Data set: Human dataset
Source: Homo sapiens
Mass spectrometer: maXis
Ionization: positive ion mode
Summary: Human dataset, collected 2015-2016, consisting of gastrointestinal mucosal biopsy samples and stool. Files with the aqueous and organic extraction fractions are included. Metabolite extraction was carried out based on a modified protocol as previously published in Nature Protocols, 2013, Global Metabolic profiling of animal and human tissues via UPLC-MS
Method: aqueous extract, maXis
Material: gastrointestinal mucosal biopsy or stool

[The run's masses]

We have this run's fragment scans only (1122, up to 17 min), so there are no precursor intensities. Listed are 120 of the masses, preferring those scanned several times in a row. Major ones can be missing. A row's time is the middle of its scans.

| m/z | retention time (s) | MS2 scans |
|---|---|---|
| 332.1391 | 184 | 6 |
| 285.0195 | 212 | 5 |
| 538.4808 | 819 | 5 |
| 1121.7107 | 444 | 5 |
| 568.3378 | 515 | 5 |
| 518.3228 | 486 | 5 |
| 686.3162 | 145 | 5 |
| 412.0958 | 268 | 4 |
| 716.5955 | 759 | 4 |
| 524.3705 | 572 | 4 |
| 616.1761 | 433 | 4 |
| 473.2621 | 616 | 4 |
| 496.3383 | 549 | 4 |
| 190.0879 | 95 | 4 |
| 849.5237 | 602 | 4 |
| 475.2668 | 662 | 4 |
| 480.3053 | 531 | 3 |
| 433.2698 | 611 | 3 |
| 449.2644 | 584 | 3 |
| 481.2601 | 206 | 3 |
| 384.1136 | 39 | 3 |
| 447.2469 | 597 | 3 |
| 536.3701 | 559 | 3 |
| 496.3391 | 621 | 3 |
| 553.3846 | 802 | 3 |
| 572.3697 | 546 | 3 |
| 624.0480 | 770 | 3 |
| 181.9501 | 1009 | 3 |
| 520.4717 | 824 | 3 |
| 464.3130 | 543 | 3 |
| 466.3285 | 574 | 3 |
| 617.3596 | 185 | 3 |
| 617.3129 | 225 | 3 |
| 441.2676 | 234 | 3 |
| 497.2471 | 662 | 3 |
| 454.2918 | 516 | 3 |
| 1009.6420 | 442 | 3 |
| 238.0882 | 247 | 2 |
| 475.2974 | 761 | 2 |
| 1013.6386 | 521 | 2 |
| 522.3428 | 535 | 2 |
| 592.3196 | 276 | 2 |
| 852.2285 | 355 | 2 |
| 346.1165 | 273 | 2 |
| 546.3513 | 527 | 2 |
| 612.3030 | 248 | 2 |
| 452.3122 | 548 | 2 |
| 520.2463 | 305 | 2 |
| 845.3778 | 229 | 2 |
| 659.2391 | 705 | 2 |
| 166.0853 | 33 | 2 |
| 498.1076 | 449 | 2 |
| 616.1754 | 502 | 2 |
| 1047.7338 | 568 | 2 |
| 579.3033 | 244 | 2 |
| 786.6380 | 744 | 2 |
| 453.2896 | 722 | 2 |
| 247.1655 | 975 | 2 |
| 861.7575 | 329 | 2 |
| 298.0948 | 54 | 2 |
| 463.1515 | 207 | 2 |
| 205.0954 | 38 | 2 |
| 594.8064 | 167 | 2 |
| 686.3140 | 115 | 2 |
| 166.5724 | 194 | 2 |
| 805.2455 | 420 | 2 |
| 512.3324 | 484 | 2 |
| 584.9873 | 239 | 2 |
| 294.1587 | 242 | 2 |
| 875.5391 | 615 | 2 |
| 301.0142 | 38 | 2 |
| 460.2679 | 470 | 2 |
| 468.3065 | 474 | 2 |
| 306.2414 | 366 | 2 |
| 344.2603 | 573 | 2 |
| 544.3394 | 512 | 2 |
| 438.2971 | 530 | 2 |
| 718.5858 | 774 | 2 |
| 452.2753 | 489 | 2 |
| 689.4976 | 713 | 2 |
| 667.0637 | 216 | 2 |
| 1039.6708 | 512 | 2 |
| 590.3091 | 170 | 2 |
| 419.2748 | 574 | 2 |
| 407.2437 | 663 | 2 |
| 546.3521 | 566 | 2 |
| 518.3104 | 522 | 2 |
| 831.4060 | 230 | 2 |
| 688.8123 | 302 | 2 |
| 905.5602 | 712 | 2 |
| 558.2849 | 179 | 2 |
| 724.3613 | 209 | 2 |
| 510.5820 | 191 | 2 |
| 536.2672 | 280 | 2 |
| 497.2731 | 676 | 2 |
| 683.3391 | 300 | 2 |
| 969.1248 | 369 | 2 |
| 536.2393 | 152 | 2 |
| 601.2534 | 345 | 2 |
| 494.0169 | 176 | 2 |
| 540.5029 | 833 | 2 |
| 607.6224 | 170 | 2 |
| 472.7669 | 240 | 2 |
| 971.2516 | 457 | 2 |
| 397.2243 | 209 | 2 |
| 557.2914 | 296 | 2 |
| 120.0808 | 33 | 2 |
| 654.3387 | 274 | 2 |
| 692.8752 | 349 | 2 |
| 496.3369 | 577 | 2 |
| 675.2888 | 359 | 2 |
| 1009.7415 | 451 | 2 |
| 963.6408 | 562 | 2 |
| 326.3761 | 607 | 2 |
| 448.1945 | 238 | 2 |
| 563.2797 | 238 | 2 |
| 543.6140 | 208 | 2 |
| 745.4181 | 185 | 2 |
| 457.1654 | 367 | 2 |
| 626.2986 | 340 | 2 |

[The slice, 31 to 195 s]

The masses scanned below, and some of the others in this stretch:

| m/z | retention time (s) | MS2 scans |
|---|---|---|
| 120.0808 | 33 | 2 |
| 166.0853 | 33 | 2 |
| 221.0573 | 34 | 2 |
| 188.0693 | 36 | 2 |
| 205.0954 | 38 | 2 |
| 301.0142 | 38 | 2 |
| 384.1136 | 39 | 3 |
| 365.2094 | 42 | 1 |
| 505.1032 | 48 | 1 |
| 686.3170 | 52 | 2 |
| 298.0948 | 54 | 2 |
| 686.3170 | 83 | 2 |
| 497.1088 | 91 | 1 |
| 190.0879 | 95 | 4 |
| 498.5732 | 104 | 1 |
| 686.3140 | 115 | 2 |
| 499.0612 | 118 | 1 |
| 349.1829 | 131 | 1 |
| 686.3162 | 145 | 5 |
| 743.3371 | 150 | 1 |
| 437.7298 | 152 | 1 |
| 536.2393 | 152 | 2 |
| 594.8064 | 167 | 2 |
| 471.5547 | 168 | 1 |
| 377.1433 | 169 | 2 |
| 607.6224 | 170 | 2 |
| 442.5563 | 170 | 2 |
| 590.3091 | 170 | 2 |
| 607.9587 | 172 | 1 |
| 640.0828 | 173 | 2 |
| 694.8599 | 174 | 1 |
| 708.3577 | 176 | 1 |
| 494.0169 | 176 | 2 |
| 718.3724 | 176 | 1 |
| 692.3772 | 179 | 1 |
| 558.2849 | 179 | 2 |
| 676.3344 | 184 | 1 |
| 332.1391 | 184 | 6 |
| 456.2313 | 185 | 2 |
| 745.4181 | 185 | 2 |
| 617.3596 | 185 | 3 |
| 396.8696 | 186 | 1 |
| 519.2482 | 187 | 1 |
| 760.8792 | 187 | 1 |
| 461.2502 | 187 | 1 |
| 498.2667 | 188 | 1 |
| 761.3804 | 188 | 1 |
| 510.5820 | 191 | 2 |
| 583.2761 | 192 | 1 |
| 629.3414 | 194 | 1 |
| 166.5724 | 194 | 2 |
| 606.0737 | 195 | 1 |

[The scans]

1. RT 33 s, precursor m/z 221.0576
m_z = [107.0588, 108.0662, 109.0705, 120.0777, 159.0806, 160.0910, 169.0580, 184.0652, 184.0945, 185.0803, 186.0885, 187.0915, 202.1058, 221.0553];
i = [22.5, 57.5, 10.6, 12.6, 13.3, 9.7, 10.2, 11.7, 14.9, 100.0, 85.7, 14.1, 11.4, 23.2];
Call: C10H10ClN4+; most likely C10H9ClN4 as [M+H]+. No structure assigned. A better scan would help confirm this.
Fragment ions: m/z 221.0553 precursor; m/z 185.0803 C10H9N4+ (loss of HCl); m/z 107.0588 C6H7N2+

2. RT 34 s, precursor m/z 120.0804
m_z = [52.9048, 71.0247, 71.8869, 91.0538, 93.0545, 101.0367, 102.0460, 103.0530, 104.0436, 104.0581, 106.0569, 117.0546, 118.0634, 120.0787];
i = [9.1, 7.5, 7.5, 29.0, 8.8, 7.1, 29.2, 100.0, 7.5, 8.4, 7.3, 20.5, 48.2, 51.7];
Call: Ion formula C8H10N+; adduct and structure open. A better scan would help confirm this.
Fragment ions: m/z 103.0530 C8H7+ (loss of NH3); m/z 91.0538 C7H7+ (loss of CH3N)

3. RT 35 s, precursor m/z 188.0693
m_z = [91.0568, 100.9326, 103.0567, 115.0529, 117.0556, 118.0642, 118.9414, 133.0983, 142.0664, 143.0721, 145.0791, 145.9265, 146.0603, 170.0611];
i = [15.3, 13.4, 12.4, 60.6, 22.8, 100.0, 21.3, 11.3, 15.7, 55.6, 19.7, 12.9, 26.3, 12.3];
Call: Ion formula C11H10NO2+; adduct and structure open.
Fragment ions: m/z 146.0603 C9H8NO+ (loss of C2H2O); m/z 118.0642 C8H8N+ (loss of C3H2O2); m/z 115.0529 C9H7+ (loss of C2H3NO2)

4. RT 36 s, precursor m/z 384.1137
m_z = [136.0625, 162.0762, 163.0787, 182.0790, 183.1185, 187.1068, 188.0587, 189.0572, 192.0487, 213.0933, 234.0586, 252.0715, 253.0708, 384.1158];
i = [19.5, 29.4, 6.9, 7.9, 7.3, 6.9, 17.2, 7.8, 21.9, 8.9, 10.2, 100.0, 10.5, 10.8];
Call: [M+H]+ of C14H17N5O8, probably S-N6-succinyladenosine, O=C(O)CC(Nc1ncnc2c1ncn2C1OC(CO)C(O)C1O)C(=O)O.
Possible structures for C14H17N5O8 [M+H]+ (probability): S-N6-succinyladenosine, O=C(O)CC(Nc1ncnc2c1ncn2C1OC(CO)C(O)C1O)C(=O)O: 0.82; something else: 0.18
Fragment ions: m/z 384.1158 precursor; m/z 252.0715 C9H10N5O4+; m/z 187.1068 C8H15N2O3+; m/z 182.0790 C9H12NO3+

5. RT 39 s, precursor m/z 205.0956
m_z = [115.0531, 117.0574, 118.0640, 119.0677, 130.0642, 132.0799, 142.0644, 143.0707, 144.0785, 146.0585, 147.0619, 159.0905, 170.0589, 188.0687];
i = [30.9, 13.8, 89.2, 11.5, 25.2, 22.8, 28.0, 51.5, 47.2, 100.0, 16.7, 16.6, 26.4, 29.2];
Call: Neutral formula C11H12N2O2 ([M+H]+); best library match Tryptophan, SMILES NC(Cc1c[nH]c2ccccc12)C(=O)O.
Fragment ions: m/z 188.0687 C11H10NO2+ (loss of NH3); m/z 170.0589 C11H8NO+ (loss of H2O + NH3); m/z 159.0905 C10H11N2+ tryptophan immonium; m/z 146.0585 C9H8NO+ (loss of C2H5NO); m/z 144.0785 C10H10N+ (loss of CH3NO2); m/z 142.0644 C10H8N+ (loss of CH5NO2); m/z 132.0799 C9H10N+ (loss of C2H3NO2); m/z 130.0642 C9H8N+ indolylmethyl (quinolinium); m/z 118.0640 C8H8N+ (loss of C3H5NO2); m/z 115.0531 C9H7+ (loss of C2H6N2O2)

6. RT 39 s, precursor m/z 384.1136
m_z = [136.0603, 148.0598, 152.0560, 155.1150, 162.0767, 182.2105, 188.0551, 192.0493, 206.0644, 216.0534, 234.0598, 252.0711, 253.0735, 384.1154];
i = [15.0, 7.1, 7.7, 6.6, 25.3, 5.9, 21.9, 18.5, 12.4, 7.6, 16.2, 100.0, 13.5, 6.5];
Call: C14H17N5O8, [M+H]+: S-N6-succinyladenosine or an isomer (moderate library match). O=C(O)CC(Nc1ncnc2c1ncn2C1OC(CO)C(O)C1O)C(=O)O.
Fragment ions: m/z 384.1154 precursor; m/z 252.0711 C9H10N5O4+

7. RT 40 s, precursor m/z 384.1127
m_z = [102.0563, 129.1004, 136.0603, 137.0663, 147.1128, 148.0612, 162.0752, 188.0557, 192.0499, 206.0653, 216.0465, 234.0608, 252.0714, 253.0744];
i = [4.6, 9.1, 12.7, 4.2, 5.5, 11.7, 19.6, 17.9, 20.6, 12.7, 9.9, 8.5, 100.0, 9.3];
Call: Formula C14H17N5O8, ion [M+H]+. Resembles S-N6-succinyladenosine (O=C(O)CC(Nc1ncnc2c1ncn2C1OC(CO)C(O)C1O)C(=O)O) but not peak for peak; possibly an isomer.
Fragment ions: m/z 252.0714 C9H10N5O4+

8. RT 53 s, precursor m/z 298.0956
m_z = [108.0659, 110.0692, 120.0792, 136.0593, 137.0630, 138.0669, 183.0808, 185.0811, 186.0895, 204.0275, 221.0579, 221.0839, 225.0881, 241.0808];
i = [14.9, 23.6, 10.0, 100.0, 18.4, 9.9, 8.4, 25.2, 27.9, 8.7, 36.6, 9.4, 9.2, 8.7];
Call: [M+H]+ of C11H15N5O3S; a weak lead is 5'-methylthioadenosine, CSCC1OC(n2cnc3c(N)ncnc32)C(O)C1O or something close to it.
Possible structures for C11H15N5O3S [M+H]+ (probability): 5'-methylthioadenosine, CSCC1OC(n2cnc3c(N)ncnc32)C(O)C1O: 0.38; something else: 0.62
Fragment ions: m/z 221.0839 C10H13N4S+ (loss of CH3NO3); m/z 185.0811 C10H9N4+; m/z 136.0593 C5H6N5+; m/z 110.0692 C5H8N3+; m/z 108.0659 C3H10NO3+

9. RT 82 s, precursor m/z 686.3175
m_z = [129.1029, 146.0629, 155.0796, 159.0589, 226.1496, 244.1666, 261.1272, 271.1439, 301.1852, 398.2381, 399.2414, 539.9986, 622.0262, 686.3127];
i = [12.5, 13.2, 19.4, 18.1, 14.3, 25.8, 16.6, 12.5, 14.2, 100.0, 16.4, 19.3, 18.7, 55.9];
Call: No annotation.

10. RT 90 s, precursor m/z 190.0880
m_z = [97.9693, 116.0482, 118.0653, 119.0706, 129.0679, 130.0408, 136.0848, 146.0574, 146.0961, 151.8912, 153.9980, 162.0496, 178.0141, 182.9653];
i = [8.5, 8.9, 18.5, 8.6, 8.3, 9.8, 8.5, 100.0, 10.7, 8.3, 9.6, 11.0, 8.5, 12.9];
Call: Small ions: 146.0961 C10H12N+.

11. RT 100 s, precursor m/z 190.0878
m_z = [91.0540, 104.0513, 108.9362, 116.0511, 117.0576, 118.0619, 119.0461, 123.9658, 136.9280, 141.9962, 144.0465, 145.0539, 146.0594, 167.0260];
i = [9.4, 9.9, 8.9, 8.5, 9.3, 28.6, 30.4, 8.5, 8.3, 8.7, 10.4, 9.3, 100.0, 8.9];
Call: Mass differences fit C2H6O to 144.0465. Small ions: 91.0540 C7H7+.

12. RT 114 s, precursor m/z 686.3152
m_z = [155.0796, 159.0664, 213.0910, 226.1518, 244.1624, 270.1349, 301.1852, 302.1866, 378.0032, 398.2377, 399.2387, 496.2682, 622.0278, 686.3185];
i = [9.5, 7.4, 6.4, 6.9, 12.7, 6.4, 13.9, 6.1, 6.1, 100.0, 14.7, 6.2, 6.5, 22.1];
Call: C29H48N7O10S+; most likely C29H47N7O10S as [M+H]+. No structure assigned. A better scan would help confirm this.
Possible structures for C29H47N7O10S [M+H]+ (probability): CSCCC(NC(C)=O)C(=O)NC(CC(=O)O)C(=O)N1CCCC1C(=O)NCC(=O)N1CCCC1C(=O)NC(CCCCN)C(=O)O (in silico): 0.17; something else: 0.83
Fragment ions: m/z 686.3185 precursor; m/z 378.0032 C8H8N7O9S+; m/z 301.1852 C13H25N4O4+; m/z 244.1624 C11H22N3O3+; m/z 159.0664 C8H7N4+; m/z 155.0796 C7H11N2O2+

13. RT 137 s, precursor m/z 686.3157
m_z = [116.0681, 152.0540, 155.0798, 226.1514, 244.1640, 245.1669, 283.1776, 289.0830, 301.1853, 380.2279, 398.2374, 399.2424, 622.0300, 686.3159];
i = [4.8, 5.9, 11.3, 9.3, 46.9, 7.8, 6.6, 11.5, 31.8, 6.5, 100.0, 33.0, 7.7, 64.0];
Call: C29H48N7O10S+; most likely C29H47N7O10S as [M+H]+. No structure assigned.
Possible structures for C29H47N7O10S [M+H]+ (probability): CSCCC(NC(C)=O)C(=O)NC(CC(=O)O)C(=O)N1CCCC1C(=O)NCC(=O)N1CCCC1C(=O)NC(CCCCN)C(=O)O (in silico): 0.21; something else: 0.79
Fragment ions: m/z 686.3159 precursor; m/z 301.1853 C13H25N4O4+; m/z 244.1640 C11H22N3O3+; m/z 155.0798 C7H11N2O2+

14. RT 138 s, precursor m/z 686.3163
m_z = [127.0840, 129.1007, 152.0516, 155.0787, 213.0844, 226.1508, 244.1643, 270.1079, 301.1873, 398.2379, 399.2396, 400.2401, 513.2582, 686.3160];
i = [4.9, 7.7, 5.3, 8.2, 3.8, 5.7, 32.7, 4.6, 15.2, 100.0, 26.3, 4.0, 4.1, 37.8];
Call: C29H48N7O10S+; most likely C29H47N7O10S as [M+H]+. No structure assigned.
Possible structures for C29H47N7O10S [M+H]+ (probability): CSCCC(NC(C)=O)C(=O)NC(CC(=O)O)C(=O)N1CCCC1C(=O)NCC(=O)N1CCCC1C(=O)NC(CCCCN)C(=O)O (in silico): 0.21; something else: 0.79
Fragment ions: m/z 686.3160 precursor; m/z 244.1643 C11H22N3O3+; m/z 226.1508 C6H20N5O4+; m/z 152.0516 C8H10NS+

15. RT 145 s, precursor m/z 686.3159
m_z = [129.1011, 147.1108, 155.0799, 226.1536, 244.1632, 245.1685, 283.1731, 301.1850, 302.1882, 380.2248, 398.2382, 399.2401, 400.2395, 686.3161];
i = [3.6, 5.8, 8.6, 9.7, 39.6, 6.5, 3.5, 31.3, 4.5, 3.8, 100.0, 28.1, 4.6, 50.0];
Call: C29H48N7O10S+; most likely C29H47N7O10S as [M+H]+. No structure assigned.
Possible structures for C29H47N7O10S [M+H]+ (probability): CSCCC(NC(C)=O)C(=O)NC(CC(=O)O)C(=O)N1CCCC1C(=O)NCC(=O)N1CCCC1C(=O)NC(CCCCN)C(=O)O (in silico): 0.21; something else: 0.79
Fragment ions: m/z 686.3161 precursor; m/z 301.1850 C13H25N4O4+; m/z 244.1632 C11H22N3O3+; m/z 226.1536 C11H20N3O2+; m/z 155.0799 C7H11N2O2+; m/z 147.1108 C6H15N2O2+

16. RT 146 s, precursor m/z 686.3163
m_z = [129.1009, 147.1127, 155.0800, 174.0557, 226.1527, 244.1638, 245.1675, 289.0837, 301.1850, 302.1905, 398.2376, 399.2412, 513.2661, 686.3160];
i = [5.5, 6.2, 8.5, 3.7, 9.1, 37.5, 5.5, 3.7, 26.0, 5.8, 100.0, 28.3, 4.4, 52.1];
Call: C29H48N7O10S+; most likely C29H47N7O10S as [M+H]+. No structure assigned.
Possible structures for C29H47N7O10S [M+H]+ (probability): CSCCC(NC(C)=O)C(=O)NC(CC(=O)O)C(=O)N1CCCC1C(=O)NCC(=O)N1CCCC1C(=O)NC(CCCCN)C(=O)O (in silico): 0.21; something else: 0.79
Fragment ions: m/z 686.3160 precursor; m/z 301.1850 C13H25N4O4+; m/z 244.1638 C11H22N3O3+; m/z 226.1527 C11H20N3O2+; m/z 155.0800 C7H11N2O2+; m/z 147.1127 C6H15N2O2+

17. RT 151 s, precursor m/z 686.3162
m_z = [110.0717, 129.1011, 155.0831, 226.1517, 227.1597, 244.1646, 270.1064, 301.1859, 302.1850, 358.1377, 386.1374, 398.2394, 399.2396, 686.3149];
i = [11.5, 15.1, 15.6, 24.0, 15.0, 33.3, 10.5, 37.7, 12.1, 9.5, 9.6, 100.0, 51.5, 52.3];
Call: C29H48N7O10S+; most likely C29H47N7O10S as [M+H]+. No structure assigned. A better scan would help confirm this.
Possible structures for C29H47N7O10S [M+H]+ (probability): CSCCC(NC(C)=O)C(=O)NC(CC(=O)O)C(=O)N1CCCC1C(=O)NCC(=O)N1CCCC1C(=O)NC(CCCCN)C(=O)O (in silico): 0.17; something else: 0.83
Fragment ions: m/z 686.3149 precursor; m/z 244.1646 C11H22N3O3+; m/z 227.1597 C9H19N6O+; m/z 155.0831 C12H11+

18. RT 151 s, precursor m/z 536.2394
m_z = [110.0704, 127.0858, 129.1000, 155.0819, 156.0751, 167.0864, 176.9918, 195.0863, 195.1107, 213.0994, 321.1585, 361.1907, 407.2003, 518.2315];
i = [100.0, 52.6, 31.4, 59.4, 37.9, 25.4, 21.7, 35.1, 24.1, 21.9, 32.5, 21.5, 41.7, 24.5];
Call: Best formula C27H30FN7O4 as [M+H]+; not identified further.
Fragment ions: m/z 518.2315 C27H29FN7O3+ (loss of H2O); m/z 127.0858 C6H11N2O+

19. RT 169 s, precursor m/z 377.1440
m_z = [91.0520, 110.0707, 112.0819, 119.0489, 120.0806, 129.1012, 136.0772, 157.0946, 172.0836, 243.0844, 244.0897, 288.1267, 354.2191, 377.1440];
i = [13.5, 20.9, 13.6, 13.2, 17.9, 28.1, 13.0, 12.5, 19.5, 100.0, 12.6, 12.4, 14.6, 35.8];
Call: [M+H]+ of C17H20N4O6; best candidate, uncertain: Riboflavin, Cc1cc2nc3c(=O)[nH]c(=O)nc-3n(CC(O)C(O)C(O)CO)c2cc1C. Class: Pteridines and derivatives.
Possible structures for C17H20N4O6 [M+H]+ (probability): Riboflavin, Cc1cc2nc3c(=O)[nH]c(=O)nc-3n(CC(O)C(O)C(O)CO)c2cc1C: 0.58; Cc1ccc2c(nc3c(=O)[nH]c(=O)nc-3n2CC(O)C(O)C(O)CO)c1C: 0.10; something else: 0.32
Fragment ions: m/z 377.1440 precursor; m/z 157.0946 C7H13N2O2+; m/z 119.0489 C8H7O+; m/z 110.0707 C5H8N3+; m/z 91.0520 C7H7+

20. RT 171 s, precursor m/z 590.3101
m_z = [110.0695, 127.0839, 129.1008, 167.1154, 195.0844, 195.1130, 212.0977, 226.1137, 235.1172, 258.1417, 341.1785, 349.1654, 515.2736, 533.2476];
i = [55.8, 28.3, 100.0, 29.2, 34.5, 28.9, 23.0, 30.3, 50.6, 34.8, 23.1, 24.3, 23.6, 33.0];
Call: Mass differences fit C2H5NO2 to 515.2736.

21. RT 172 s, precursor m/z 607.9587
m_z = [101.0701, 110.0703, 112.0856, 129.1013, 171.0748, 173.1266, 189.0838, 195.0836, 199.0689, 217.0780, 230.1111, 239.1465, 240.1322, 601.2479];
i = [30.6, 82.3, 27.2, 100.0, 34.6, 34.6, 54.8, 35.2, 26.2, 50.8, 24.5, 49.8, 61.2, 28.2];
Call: Small ions: 101.0701 C4H9N2O+.

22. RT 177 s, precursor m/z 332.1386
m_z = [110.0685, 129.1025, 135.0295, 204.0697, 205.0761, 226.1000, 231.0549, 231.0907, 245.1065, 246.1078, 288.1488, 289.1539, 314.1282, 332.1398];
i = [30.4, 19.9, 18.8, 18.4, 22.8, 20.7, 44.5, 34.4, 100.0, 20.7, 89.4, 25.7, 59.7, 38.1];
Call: C17H19FN3O3+; most likely C17H18FN3O3 as [M+H]+. No structure assigned.
Fragment ions: m/z 332.1398 precursor; m/z 314.1282 C17H17FN3O2+ (loss of H2O); m/z 288.1488 C16H19FN3O+ (loss of CO2); m/z 231.0549 C12H8FN2O2+; m/z 226.1000 C15H13FN+

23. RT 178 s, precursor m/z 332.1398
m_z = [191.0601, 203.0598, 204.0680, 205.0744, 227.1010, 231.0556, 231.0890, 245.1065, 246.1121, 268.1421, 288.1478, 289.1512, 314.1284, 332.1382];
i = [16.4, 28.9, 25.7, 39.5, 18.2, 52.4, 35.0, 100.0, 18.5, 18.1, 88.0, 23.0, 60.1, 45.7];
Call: C17H19FN3O3+; most likely C17H18FN3O3 as [M+H]+. No structure assigned. Class: Quinolines and derivatives.
Fragment ions: m/z 332.1382 precursor; m/z 314.1284 C17H17FN3O2+ (loss of H2O); m/z 288.1478 C16H19FN3O+ (loss of CO2); m/z 231.0556 C12H8FN2O2+; m/z 191.0601 C10H8FN2O+

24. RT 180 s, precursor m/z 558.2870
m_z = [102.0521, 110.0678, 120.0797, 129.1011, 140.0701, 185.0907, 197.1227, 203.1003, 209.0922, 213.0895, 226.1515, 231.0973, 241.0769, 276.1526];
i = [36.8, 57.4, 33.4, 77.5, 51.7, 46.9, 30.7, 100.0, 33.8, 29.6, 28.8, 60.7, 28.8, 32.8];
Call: No annotation.

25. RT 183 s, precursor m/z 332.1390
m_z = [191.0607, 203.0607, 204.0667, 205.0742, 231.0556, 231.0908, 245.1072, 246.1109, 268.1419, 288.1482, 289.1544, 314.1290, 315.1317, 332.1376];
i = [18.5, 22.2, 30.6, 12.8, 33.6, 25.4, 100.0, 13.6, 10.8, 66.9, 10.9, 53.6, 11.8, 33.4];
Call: Ion formula C17H19FN3O3+; adduct and structure open.
Fragment ions: m/z 332.1376 precursor; m/z 314.1290 C17H17FN3O2+ (loss of H2O); m/z 288.1482 C16H19FN3O+ (loss of CO2); m/z 231.0556 C12H8FN2O2+; m/z 191.0607 C10H8FN2O+

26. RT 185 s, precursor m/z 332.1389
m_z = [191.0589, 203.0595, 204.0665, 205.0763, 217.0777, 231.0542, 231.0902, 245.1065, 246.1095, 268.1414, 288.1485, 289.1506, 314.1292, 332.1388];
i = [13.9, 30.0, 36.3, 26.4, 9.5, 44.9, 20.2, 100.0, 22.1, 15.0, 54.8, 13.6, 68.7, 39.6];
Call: Ion formula C17H19FN3O3+; adduct and structure open. Class: Quinolines and derivatives.
Fragment ions: m/z 332.1388 precursor; m/z 314.1292 C17H17FN3O2+ (loss of H2O); m/z 288.1485 C16H19FN3O+ (loss of CO2); m/z 231.0542 C12H8FN2O2+; m/z 217.0777 C12H10FN2O+; m/z 191.0589 C10H8FN2O+

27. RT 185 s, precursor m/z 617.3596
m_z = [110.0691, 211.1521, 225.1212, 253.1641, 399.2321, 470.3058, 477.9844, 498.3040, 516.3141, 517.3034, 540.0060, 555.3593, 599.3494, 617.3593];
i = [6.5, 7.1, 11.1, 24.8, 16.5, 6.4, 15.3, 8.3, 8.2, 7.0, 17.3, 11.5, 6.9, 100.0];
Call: Ion formula probably C26H49N8O9+.
Fragment ions: m/z 617.3593 precursor; m/z 599.3494 C26H47N8O8+ (loss of H2O); m/z 555.3593 C25H47N8O6+ (loss of CH2O3); m/z 516.3141 C22H42N7O7+; m/z 498.3040 C22H40N7O6+; m/z 110.0691 C5H8N3+

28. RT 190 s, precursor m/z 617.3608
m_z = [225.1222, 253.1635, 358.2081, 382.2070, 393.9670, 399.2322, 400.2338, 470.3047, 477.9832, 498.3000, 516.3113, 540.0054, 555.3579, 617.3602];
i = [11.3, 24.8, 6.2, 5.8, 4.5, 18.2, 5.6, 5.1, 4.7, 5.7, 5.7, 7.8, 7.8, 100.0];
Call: Ion formula probably C26H49N8O9+.
Fragment ions: m/z 617.3602 precursor; m/z 555.3579 C25H47N8O6+ (loss of CH2O3); m/z 516.3113 C22H42N7O7+; m/z 498.3000 C22H40N7O6+; m/z 225.1222 C11H17N2O3+

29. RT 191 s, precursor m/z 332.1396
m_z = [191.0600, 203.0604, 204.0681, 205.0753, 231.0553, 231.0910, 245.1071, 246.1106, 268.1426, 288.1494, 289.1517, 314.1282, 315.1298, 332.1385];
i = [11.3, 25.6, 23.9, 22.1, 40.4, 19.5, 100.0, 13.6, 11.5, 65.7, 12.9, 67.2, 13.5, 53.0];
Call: Ion formula C17H19FN3O3+; adduct and structure open.
Fragment ions: m/z 332.1385 precursor; m/z 314.1282 C17H17FN3O2+ (loss of H2O); m/z 288.1494 C16H19FN3O+ (loss of CO2); m/z 231.0553 C12H8FN2O2+; m/z 191.0600 C10H8FN2O+

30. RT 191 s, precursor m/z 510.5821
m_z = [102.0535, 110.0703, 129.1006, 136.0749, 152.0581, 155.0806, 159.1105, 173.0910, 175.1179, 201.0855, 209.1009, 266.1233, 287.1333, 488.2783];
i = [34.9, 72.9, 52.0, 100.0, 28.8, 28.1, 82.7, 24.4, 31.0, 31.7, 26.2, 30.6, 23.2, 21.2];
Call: Small ions: 102.0535 C4H8NO2+.

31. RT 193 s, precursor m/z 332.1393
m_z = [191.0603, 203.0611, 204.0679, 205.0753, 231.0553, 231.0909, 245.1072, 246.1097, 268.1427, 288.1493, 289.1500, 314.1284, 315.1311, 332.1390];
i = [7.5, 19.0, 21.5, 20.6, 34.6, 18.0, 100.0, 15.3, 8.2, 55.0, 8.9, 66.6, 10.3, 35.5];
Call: C17H19FN3O3+; most likely C17H18FN3O3 as [M+H]+. No structure assigned. Class: Quinolines and derivatives.
Fragment ions: m/z 332.1390 precursor; m/z 314.1284 C17H17FN3O2+ (loss of H2O); m/z 288.1493 C16H19FN3O+ (loss of CO2); m/z 231.0553 C12H8FN2O2+; m/z 191.0603 C10H8FN2O+

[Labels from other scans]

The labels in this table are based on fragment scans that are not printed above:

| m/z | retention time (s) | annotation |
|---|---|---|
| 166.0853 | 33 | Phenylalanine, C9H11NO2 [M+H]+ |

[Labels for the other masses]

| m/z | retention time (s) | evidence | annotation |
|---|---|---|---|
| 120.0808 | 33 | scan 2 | probably C8H10N+ |
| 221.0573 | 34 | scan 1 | probably C10H9ClN4 [M+H]+ |
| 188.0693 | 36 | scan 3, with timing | probably [M+H-NH3]+ of the molecule that gives 205.0954 (putatively Tryptophan) |
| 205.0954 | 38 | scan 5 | putatively Tryptophan, C11H12N2O2 [M+H]+ |
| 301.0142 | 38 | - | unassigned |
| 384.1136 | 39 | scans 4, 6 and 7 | likely S-N6-succinyladenosine, C14H17N5O8 [M+H]+ |
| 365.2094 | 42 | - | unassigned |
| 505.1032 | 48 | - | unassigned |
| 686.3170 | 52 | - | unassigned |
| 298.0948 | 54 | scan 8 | tentatively 5'-methylthioadenosine or an isomer, C11H15N5O3S [M+H]+ |
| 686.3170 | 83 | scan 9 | unassigned |
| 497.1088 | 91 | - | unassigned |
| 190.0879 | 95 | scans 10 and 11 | unassigned |
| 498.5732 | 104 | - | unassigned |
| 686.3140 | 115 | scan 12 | probably C29H47N7O10S [M+H]+ |
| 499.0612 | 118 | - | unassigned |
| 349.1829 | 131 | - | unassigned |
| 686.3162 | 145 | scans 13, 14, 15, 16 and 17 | probably C29H47N7O10S [M+H]+ |
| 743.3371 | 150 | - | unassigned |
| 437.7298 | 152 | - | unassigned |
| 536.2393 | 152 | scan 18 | probably C27H30FN7O4 [M+H]+ |
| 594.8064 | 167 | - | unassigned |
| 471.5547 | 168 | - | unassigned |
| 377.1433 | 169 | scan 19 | tentatively Riboflavin, C17H20N4O6 [M+H]+ |
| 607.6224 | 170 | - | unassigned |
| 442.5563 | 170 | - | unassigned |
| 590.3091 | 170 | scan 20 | unassigned |
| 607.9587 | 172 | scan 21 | unassigned |
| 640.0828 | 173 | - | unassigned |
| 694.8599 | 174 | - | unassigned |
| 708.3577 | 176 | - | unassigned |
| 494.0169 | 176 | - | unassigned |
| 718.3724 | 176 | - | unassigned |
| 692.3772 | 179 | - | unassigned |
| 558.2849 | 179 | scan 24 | unassigned |
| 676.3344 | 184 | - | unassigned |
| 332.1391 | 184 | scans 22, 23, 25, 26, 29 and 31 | probably C17H18FN3O3 [M+H]+ |
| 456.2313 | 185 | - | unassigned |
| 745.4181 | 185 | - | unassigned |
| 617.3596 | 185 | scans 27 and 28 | tentatively C26H49N8O9+ |
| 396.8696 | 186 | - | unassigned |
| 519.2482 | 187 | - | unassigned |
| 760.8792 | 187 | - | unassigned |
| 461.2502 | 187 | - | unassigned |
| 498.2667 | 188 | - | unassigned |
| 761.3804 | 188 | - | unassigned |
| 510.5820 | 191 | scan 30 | unassigned |
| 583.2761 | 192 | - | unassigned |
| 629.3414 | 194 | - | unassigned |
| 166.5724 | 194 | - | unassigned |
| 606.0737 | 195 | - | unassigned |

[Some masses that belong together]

- At 38 s, 2 masses probably come from one molecule, putatively Tryptophan (C11H12N2O2): 205.0954 [M+H]+ and 188.0693 [M+H-NH3]+.